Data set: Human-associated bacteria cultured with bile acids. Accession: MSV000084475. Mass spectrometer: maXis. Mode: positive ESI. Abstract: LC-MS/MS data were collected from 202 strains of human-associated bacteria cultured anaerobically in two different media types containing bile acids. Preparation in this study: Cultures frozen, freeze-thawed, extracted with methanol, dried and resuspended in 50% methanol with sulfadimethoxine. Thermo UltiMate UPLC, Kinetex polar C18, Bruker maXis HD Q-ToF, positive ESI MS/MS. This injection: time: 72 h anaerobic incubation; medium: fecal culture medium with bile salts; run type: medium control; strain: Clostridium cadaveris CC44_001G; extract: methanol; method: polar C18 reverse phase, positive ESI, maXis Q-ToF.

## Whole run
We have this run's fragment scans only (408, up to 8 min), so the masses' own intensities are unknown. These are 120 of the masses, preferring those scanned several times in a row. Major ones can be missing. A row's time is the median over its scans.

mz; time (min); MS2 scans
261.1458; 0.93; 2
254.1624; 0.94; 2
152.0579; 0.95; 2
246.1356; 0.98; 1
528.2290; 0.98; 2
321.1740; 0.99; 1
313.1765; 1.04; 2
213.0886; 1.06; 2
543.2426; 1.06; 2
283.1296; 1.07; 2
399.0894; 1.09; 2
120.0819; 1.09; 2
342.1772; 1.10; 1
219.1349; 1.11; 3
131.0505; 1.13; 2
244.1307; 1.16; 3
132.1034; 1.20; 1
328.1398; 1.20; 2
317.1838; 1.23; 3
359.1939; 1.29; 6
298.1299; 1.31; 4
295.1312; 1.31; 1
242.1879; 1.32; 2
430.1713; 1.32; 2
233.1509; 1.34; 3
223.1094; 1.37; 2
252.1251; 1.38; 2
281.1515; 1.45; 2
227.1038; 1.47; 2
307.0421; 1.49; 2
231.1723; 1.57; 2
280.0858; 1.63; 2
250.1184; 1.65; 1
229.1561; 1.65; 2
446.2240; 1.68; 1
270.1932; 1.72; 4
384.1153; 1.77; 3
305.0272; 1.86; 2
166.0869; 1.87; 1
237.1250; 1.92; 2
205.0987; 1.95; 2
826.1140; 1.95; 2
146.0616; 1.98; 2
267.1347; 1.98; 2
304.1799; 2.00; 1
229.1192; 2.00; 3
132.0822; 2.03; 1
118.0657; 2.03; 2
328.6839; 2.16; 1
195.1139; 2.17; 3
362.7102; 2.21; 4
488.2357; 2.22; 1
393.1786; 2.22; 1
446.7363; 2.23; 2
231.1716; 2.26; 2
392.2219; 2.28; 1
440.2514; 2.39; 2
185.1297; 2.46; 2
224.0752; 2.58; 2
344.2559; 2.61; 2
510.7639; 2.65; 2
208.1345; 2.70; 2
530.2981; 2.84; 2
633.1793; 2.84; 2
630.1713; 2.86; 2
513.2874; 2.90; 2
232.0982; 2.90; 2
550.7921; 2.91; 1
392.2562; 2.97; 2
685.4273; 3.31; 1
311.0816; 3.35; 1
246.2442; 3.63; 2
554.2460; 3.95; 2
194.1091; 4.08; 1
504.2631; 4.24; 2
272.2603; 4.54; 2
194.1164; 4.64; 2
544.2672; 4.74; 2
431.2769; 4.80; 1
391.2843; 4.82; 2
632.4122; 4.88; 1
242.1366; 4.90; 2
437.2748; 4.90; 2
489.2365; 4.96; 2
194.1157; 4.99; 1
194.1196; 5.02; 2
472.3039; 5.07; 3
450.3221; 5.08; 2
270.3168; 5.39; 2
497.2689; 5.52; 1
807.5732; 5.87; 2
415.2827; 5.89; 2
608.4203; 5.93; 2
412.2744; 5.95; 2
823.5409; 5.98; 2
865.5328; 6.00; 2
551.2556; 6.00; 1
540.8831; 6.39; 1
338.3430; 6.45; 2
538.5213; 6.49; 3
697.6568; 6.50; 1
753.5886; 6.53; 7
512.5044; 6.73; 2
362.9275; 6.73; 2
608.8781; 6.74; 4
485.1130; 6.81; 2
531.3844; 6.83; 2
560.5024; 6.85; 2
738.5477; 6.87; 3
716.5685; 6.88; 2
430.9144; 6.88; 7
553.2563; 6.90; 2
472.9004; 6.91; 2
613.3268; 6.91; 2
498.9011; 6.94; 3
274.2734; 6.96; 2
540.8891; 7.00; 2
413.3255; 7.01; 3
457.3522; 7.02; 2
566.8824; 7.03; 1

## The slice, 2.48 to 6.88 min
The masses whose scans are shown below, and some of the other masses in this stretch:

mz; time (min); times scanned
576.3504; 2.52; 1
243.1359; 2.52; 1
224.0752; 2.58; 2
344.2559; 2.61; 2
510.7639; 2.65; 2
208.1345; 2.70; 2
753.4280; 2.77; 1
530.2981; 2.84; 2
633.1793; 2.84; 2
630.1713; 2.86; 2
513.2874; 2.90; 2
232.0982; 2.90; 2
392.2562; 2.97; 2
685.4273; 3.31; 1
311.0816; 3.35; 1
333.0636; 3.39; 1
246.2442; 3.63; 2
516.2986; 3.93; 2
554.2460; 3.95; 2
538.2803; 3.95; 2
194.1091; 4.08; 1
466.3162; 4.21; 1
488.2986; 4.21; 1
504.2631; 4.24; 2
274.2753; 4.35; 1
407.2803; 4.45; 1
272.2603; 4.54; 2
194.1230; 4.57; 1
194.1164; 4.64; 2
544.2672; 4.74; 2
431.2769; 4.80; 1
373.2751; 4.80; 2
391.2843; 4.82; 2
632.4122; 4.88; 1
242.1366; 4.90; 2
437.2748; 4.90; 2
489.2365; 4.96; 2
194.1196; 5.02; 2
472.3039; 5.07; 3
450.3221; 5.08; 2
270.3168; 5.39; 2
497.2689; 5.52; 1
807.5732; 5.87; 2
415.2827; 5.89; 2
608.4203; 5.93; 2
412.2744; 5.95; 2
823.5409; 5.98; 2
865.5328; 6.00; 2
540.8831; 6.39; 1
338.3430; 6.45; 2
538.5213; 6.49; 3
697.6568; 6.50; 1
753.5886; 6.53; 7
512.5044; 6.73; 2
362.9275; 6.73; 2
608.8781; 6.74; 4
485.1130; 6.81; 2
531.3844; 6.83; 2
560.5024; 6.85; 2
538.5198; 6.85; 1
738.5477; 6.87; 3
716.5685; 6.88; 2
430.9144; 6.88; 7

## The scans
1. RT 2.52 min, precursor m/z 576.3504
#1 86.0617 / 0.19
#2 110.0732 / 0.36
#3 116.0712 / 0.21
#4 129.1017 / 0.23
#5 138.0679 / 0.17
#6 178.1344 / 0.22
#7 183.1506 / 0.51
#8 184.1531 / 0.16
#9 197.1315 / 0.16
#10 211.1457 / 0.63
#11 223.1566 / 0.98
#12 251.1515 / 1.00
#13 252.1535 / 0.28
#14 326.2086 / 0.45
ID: C28H46N7O6+; most likely C28H45N7O6 as [M+H]+. No structure assigned. Estimated probability 0.94. Class: Polypeptides.
Peak formulas, by exact mass: 116.0712 = C5H10NO2+; 129.1017 = C6H13N2O+; 138.0679 = C8H10O2+•; 178.1344 = C10H16N3+; 197.1315 = C15H17+
Structure candidates for C28H45N7O6 [M+H]+, most likely first: 13% CC(C)CC(NC(=O)C1CCCN1C(=O)C(CC(C)C)NC(=O)C(N)Cc1cnc[nH]1)C(=O)N1CCCC1C(=O)O; 4% CCC(C)C(NC(=O)C1CCCN1C(=O)C(NC(=O)C(N)Cc1cnc[nH]1)C(C)CC)C(=O)N1CCCC1C(=O)O (in silico); 3% CCC(C)C(NC(=O)C(N)Cc1cnc[nH]1)C(=O)N1CCCC1C(=O)NC(CC(C)C)C(=O)N1CCCC1C(=O)O (in silico); 80% other

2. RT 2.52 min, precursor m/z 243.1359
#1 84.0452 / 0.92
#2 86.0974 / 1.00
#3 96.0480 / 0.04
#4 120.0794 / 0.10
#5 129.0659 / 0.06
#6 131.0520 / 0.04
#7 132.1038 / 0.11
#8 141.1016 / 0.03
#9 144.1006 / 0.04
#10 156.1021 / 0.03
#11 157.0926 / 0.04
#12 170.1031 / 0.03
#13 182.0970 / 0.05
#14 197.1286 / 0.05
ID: The ion is C11H19N2O4+. Estimated probability 1.00.
Peak formulas, by exact mass: 84.0452 = C4H6NO+; 86.0974 = C5H12N+; 129.0659 = C5H9N2O2+; 197.1286 = C10H17N2O2+

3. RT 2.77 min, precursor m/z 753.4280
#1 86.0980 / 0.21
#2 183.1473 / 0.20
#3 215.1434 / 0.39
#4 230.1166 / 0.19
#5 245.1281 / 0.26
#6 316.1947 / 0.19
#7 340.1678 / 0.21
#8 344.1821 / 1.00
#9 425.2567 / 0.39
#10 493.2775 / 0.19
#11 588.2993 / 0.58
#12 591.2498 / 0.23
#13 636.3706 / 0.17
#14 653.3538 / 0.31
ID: Formula only (level 4): C42H53FN8O4, [M+H]+.
Peak formulas, by exact mass: 591.2498 = C36H34FN3O4+•; 636.3706 = C39H47FN5O2+

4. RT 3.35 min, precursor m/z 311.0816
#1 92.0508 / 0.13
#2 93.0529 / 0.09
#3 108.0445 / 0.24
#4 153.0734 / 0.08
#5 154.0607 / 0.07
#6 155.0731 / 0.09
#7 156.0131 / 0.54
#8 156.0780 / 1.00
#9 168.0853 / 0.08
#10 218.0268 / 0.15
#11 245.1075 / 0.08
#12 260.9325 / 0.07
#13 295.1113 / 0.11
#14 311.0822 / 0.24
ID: [M+H]+ of C12H14N4O4S, probably Sulfadimethoxine, COc1cc(NS(=O)(=O)c2ccc(N)cc2)nc(OC)n1. Estimated probability 0.74. Class: Benzene and substituted derivatives.
Peak formulas, by exact mass: 108.0445 = C6H6NO+; 153.0734 = C9H13S+; 154.0607 = C6H8N3O2+ (*Nc1cc(OC)nc(OC)n1); 218.0268 = C11H8NO2S+; 311.0822 = C12H15N4O4S+ (precursor)
Structure candidates for C12H14N4O4S [M+H]+, most likely first: 74% Sulfadimethoxine, COc1cc(NS(=O)(=O)c2ccc(N)cc2)nc(OC)n1; 9% sulphamoprine, COc1cc(OC)nc(NS(=O)(=O)c2ccc(N)cc2)n1; 5% Sulfadoxine, COc1ncnc(NS(=O)(=O)c2ccc(N)cc2)c1OC; 12% other

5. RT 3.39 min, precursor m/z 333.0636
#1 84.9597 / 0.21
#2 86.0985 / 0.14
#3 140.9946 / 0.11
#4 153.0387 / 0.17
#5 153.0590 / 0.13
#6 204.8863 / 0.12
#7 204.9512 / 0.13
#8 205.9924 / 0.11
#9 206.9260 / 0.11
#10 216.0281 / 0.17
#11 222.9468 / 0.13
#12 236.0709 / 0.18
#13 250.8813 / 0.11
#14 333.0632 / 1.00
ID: Appears at about the same time as scan 4, and together they fit one molecule, C12H14N4O4S, as [M+H]+ there and [M+Na]+ here. The ion is then C12H14N4NaO4S+.

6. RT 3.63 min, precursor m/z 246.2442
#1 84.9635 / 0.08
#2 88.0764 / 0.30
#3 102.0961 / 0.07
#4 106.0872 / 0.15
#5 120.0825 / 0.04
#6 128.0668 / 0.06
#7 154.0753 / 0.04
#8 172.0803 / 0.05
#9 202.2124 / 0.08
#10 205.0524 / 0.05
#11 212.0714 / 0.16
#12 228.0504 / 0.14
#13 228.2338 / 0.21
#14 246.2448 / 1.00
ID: Mass differences fit H2O to 228.2338. Fragments with one fitting formula: 88.0764 C4H10NO+. Formula: undetermined. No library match.

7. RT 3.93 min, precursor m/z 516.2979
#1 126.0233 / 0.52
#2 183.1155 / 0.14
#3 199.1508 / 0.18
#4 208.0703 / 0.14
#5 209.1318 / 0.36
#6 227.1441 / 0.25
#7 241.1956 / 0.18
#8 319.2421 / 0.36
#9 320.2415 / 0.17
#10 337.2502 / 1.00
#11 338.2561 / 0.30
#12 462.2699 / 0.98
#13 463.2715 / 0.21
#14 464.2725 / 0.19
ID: The ion is C26H46NO7S+.

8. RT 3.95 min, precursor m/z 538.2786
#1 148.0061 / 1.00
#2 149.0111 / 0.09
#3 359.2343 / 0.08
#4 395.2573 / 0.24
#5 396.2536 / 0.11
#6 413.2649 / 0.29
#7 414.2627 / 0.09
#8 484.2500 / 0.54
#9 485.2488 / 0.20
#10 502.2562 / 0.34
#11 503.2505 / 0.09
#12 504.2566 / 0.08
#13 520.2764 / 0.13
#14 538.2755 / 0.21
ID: Tentatively Taurocholic acid, CC(CCC(=O)NCCS(=O)(=O)O)C1CCC2C3C(O)CC4CC(O)CCC4(C)C3CC(O)C12C or a related isomer (C26H45NO7S, [M+Na]+). Estimated probability 0.59.
Peak formulas, by exact mass: 148.0061 = C4H6NO3S+; 413.2649 = C24H38NaO4+; 538.2755 = C26H45NNaO7S+ (precursor)

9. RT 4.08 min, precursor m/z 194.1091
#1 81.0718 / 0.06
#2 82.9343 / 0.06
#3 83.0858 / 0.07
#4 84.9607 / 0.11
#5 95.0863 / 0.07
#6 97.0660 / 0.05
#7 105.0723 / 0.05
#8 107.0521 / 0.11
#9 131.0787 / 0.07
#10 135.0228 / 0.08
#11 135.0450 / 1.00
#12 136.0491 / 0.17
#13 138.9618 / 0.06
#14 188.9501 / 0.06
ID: Formula: undetermined. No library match.

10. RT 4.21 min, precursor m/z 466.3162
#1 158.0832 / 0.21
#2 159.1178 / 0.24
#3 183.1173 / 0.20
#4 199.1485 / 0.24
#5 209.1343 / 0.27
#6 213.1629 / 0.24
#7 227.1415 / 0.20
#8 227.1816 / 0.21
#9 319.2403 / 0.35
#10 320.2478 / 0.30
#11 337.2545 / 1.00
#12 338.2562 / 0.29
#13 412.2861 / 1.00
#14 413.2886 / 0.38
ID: [M+H]+ of C26H43NO6; probably glycocholic acid, CC(CCC(=O)NCC(=O)O)C1CCC2C3C(O)CC4CC(O)CCC4(C)C3CC(O)C12C or a near isomer. Estimated probability 0.82. Class: Steroids and steroid derivatives. This scan alone may not settle the call.
Peak formulas, by exact mass: 183.1173 = C14H15+; 199.1485 = C15H19+; 213.1629 = C16H21+; 319.2403 = C24H31+; 337.2545 = C24H33O+; 412.2861 = C26H38NO3+

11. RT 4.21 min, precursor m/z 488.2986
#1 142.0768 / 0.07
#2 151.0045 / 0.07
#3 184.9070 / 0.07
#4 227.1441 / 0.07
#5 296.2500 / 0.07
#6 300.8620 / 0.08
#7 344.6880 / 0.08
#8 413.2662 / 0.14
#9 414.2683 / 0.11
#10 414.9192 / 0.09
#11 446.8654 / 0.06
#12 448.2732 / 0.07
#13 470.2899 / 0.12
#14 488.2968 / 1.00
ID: Appears at about the same time as scan 10, and the two masses fit one molecule, C26H43NO6, as [M+H]+ there and [M+Na]+ here. Tentatively glycocholic acid, CC(CCC(=O)NCC(=O)O)C1CCC2C3C(O)CC4CC(O)CCC4(C)C3CC(O)C12C or a related isomer (C26H43NO6, [M+Na]+).

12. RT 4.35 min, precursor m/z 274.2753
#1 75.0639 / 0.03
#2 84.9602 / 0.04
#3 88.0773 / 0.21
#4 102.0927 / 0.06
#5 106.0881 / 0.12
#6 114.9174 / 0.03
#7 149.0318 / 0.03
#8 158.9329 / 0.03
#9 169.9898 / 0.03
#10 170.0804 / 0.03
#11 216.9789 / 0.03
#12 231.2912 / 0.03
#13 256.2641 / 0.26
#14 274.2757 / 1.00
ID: Tentatively Lauryldiethanolamine, CCCCCCCCCCCCN(CCO)CCO or a related isomer (C16H35NO2, [M+H]+).

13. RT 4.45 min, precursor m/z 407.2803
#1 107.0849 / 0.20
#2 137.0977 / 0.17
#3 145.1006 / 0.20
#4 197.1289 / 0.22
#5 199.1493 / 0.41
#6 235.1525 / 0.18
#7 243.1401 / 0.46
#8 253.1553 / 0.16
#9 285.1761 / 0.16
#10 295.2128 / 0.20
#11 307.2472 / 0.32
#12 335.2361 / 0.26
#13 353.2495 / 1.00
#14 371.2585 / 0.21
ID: The ion is C24H39O5+.

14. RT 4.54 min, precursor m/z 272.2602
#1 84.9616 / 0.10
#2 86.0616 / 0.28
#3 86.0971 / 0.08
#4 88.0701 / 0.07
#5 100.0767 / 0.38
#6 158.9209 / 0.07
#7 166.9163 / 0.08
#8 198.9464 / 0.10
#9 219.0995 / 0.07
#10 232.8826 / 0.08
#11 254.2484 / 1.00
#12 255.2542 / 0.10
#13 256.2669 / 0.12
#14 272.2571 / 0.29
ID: The ion is C16H34NO2+. This scan alone may not settle the call. Estimated probability 0.97.
Peak formulas, by exact mass: 86.0971 = C5H12N+; 100.0767 = C5H10NO+; 254.2484 = C16H32NO+; 272.2571 = C16H34NO2+ (precursor)

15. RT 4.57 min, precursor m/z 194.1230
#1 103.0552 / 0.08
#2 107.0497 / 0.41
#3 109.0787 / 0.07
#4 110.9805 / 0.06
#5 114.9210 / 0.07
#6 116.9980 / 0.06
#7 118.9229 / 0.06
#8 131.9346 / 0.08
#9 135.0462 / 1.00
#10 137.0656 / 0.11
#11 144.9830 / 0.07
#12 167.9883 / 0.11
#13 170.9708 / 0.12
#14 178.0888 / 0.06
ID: Formula: undetermined. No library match.

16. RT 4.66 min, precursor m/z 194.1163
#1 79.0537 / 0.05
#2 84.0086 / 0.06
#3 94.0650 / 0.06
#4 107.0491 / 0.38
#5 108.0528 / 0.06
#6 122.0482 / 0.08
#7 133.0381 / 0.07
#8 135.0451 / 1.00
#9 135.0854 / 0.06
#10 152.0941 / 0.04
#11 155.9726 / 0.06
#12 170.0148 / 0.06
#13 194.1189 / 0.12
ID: The ion is C11H16NO2+. This scan alone may not settle the call.

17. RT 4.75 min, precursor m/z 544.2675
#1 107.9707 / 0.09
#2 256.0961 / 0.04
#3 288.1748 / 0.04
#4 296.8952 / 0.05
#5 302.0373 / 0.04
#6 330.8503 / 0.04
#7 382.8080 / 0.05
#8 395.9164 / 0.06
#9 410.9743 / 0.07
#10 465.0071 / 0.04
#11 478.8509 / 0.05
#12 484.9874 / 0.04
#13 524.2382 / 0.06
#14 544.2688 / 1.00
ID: Best ion formula, uncertain: C31H39NNaO6+. This scan alone may not settle the call.

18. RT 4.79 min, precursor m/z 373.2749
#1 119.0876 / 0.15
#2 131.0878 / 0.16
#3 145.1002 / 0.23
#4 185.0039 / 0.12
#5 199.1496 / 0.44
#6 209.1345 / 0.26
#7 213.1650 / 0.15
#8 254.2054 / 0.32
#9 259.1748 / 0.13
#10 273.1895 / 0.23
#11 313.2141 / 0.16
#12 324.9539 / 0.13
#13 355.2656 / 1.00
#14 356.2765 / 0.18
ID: Best ion formula, uncertain: C24H37O3+. Some main peaks are unassigned, so the spectrum may be mixed.

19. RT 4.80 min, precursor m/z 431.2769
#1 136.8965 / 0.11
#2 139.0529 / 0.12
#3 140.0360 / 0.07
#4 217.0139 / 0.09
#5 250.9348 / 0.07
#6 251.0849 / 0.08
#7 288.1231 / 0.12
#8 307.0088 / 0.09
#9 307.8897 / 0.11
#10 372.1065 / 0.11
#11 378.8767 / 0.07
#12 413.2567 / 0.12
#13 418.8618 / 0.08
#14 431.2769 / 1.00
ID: Best ion formula, uncertain: C24H40NaO5+. This scan alone may not settle the call.

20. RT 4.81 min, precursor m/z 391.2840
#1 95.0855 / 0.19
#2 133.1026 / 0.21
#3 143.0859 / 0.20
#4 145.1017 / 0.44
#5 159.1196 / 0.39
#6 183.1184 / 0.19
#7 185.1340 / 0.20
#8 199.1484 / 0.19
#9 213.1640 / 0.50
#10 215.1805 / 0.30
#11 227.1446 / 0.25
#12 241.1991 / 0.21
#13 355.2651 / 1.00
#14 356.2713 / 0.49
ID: The ion is C24H39O4+. Estimated probability 1.00.
Peak formulas, by exact mass: 95.0855 = C7H11+; 143.0859 = C11H11+; 145.1017 = C11H13+; 199.1484 = C15H19+; 213.1640 = C16H21+; 215.1805 = C16H23+; 355.2651 = C24H35O2+
Structure candidates, most likely first: 4% Muricholic acid, CC(CCC(=O)O)C1CCC2C3C(O)C(O)C4CC(O)CCC4(C)C3CCC12C as [M+H-H2O]+; 4% 3a,7k-chenodeoxy-cholic-acid, CC(CCC(=O)O)C1CCC2C3C(=O)CC4CC(O)CCC4(C)C3CCC12C as [M+H]+; 3% 12alpha-hydroxy-3-oxo-5beta-cholan-24-oate, CC(CCC(=O)O)C1CCC2C3CCC4CC(=O)CCC4(C)C3CC(O)C12C as [M+H]+; 89% other

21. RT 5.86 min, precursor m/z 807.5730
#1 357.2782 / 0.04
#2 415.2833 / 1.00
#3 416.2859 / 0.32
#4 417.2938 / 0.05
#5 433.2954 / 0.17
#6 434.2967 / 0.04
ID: The ion is C48H80NaO8+. Estimated probability 0.97. Class: Steroids and steroid derivatives.
Peak formulas, by exact mass: 433.2954 = C26H41O5+

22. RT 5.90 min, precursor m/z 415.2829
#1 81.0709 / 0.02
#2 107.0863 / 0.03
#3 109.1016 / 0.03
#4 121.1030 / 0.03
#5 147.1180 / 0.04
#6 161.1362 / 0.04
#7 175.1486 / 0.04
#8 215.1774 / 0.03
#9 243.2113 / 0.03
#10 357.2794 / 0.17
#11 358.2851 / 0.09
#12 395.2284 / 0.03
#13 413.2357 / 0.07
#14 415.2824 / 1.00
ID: [M+Na]+ of C24H40O4: ChenoDeoxyCholic acid, CC(CCC(=O)O)C1CCC2C3C(O)CC4CC(O)CCC4(C)C3CCC12C, or an isomer much like it. Estimated probability 0.94.
Peak formulas, by exact mass: 107.0863 = C8H11+; 109.1016 = C8H13+; 175.1486 = C13H19+; 243.2113 = C18H27+; 357.2794 = C24H37O2+; 415.2824 = C24H40NaO4+ (precursor)

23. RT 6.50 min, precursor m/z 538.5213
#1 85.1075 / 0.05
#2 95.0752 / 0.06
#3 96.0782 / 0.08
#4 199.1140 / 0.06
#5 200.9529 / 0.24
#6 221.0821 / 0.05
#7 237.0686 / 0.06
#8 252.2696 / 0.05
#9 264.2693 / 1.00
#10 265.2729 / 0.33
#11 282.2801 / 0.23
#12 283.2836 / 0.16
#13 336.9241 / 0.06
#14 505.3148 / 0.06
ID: Cer 18:1;O2/16:0, C34H67NO3, [M+H]+; ceramide by its class-specific fragments.
Peak formulas, by exact mass: 252.2696 = C17H34N+; 264.2693 = C18H34N+; 282.2801 = C18H36NO+

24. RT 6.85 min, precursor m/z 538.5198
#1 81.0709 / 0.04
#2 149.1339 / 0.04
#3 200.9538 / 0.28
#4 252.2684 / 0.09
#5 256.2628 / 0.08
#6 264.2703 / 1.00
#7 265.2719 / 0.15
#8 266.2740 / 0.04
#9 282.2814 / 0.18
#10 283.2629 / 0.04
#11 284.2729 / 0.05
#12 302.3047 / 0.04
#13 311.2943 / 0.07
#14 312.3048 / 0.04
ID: Level 3: Cer 18:1;O2/16:0 | C34H67NO3 | [M+H]+.
Peak formulas, by exact mass: 252.2684 = C17H34N+; 256.2628 = C16H34NO+; 311.2943 = C20H39O2+

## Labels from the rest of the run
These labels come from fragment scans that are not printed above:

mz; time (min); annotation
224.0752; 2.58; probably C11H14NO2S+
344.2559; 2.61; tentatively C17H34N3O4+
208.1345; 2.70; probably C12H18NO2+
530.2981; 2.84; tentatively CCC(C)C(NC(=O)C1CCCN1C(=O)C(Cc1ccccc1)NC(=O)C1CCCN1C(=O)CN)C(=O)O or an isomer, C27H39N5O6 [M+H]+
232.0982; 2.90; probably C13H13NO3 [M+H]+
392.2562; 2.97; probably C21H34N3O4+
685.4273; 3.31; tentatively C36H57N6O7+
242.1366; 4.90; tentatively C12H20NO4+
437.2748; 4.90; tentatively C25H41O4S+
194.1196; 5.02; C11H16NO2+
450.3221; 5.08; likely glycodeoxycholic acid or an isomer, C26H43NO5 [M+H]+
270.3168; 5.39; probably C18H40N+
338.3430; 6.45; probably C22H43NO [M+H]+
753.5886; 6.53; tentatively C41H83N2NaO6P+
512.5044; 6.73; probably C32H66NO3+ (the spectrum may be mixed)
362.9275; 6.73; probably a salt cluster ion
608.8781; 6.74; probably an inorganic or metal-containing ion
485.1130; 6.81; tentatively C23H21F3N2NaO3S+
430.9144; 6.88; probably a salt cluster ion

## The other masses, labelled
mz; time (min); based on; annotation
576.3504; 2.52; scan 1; probably C28H45N7O6 [M+H]+
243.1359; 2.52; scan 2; C11H19N2O4+
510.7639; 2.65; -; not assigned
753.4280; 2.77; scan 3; probably C42H53FN8O4 [M+H]+
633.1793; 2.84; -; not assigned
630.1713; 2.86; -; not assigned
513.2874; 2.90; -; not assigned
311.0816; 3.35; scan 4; likely Sulfadimethoxine, C12H14N4O4S [M+H]+, often an added standard
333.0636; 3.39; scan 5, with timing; probably [M+Na]+ of the molecule that gives 311.0816 (likely Sulfadimethoxine), often an added standard
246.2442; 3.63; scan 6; not assigned
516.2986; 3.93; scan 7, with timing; probably [M+H]+ of the molecule that gives 538.2803 (tentatively Taurocholic acid or an isomer)
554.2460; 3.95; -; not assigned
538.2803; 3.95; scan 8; tentatively Taurocholic acid or an isomer, C26H45NO7S [M+Na]+
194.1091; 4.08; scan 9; not assigned
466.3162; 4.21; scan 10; likely glycocholic acid or an isomer, C26H43NO6 [M+H]+
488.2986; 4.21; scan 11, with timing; probably [M+Na]+ of the molecule that gives 466.3162 (likely glycocholic acid or an isomer)
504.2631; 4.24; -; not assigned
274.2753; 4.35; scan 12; tentatively Lauryldiethanolamine or an isomer, C16H35NO2 [M+H]+, usually a lab contaminant
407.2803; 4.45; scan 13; probably C24H39O5+
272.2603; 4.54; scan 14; probably C16H34NO2+
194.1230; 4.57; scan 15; not assigned
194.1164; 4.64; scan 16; probably C11H16NO2+
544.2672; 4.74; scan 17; tentatively C31H39NNaO6+
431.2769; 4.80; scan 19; tentatively C24H40NaO5+
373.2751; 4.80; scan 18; tentatively C24H37O3+ (the spectrum may be mixed)
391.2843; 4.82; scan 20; C24H39O4+
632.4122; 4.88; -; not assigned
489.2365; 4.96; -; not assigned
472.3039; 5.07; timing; probably [M+Na]+ of the molecule that gives 450.3221 (likely glycodeoxycholic acid or an isomer)
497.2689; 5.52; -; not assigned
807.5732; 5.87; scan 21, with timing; probably [2M+Na]+ of the molecule that gives 415.2827 (ChenoDeoxyCholic acid or an isomer)
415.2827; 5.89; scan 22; ChenoDeoxyCholic acid or an isomer, C24H40O4 [M+Na]+
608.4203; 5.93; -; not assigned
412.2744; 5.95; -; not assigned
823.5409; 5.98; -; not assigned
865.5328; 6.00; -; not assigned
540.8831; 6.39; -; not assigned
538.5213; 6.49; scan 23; Cer 18:1;O2/16:0, C34H67NO3 [M+H]+
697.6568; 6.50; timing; probably [2M+Na]+ of the molecule that gives 338.3430 (C22H43NO)
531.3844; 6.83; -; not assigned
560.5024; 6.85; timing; probably [M+Na]+ of the molecule that gives 538.5198 (Cer 18:1;O2/16:0)
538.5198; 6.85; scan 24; Cer 18:1;O2/16:0, C34H67NO3 [M+H]+
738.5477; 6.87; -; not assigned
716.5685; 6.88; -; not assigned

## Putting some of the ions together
- At 3.35 min, 2 masses probably come from one molecule, likely Sulfadimethoxine (C12H14N4O4S), often an added standard: 311.0816 [M+H]+ and 333.0636 [M+Na]+.
- At 3.95 min, 2 masses probably come from one molecule, tentatively Taurocholic acid or an isomer (C26H45NO7S): 538.2803 [M+Na]+ and 516.2986 [M+H]+.
- At 4.21 min, 2 masses probably come from one molecule, likely glycocholic acid or an isomer (C26H43NO6): 466.3162 [M+H]+ and 488.2986 [M+Na]+.
- At 5.08 min, 2 masses probably come from one molecule, likely glycodeoxycholic acid or an isomer (C26H43NO5): 450.3221 [M+H]+ and 472.3039 [M+Na]+.
- At 5.89 min, 2 masses probably come from one molecule, ChenoDeoxyCholic acid or an isomer (C24H40O4): 415.2827 [M+Na]+ and 807.5732 [2M+Na]+.
- At 6.45 min, 2 masses probably come from one molecule, C22H43NO: 338.3430 [M+H]+ and 697.6568 [2M+Na]+.
- At 6.85 min, 2 masses probably come from one molecule, Cer 18:1;O2/16:0 (C34H67NO3): 538.5198 [M+H]+ and 560.5024 [M+Na]+.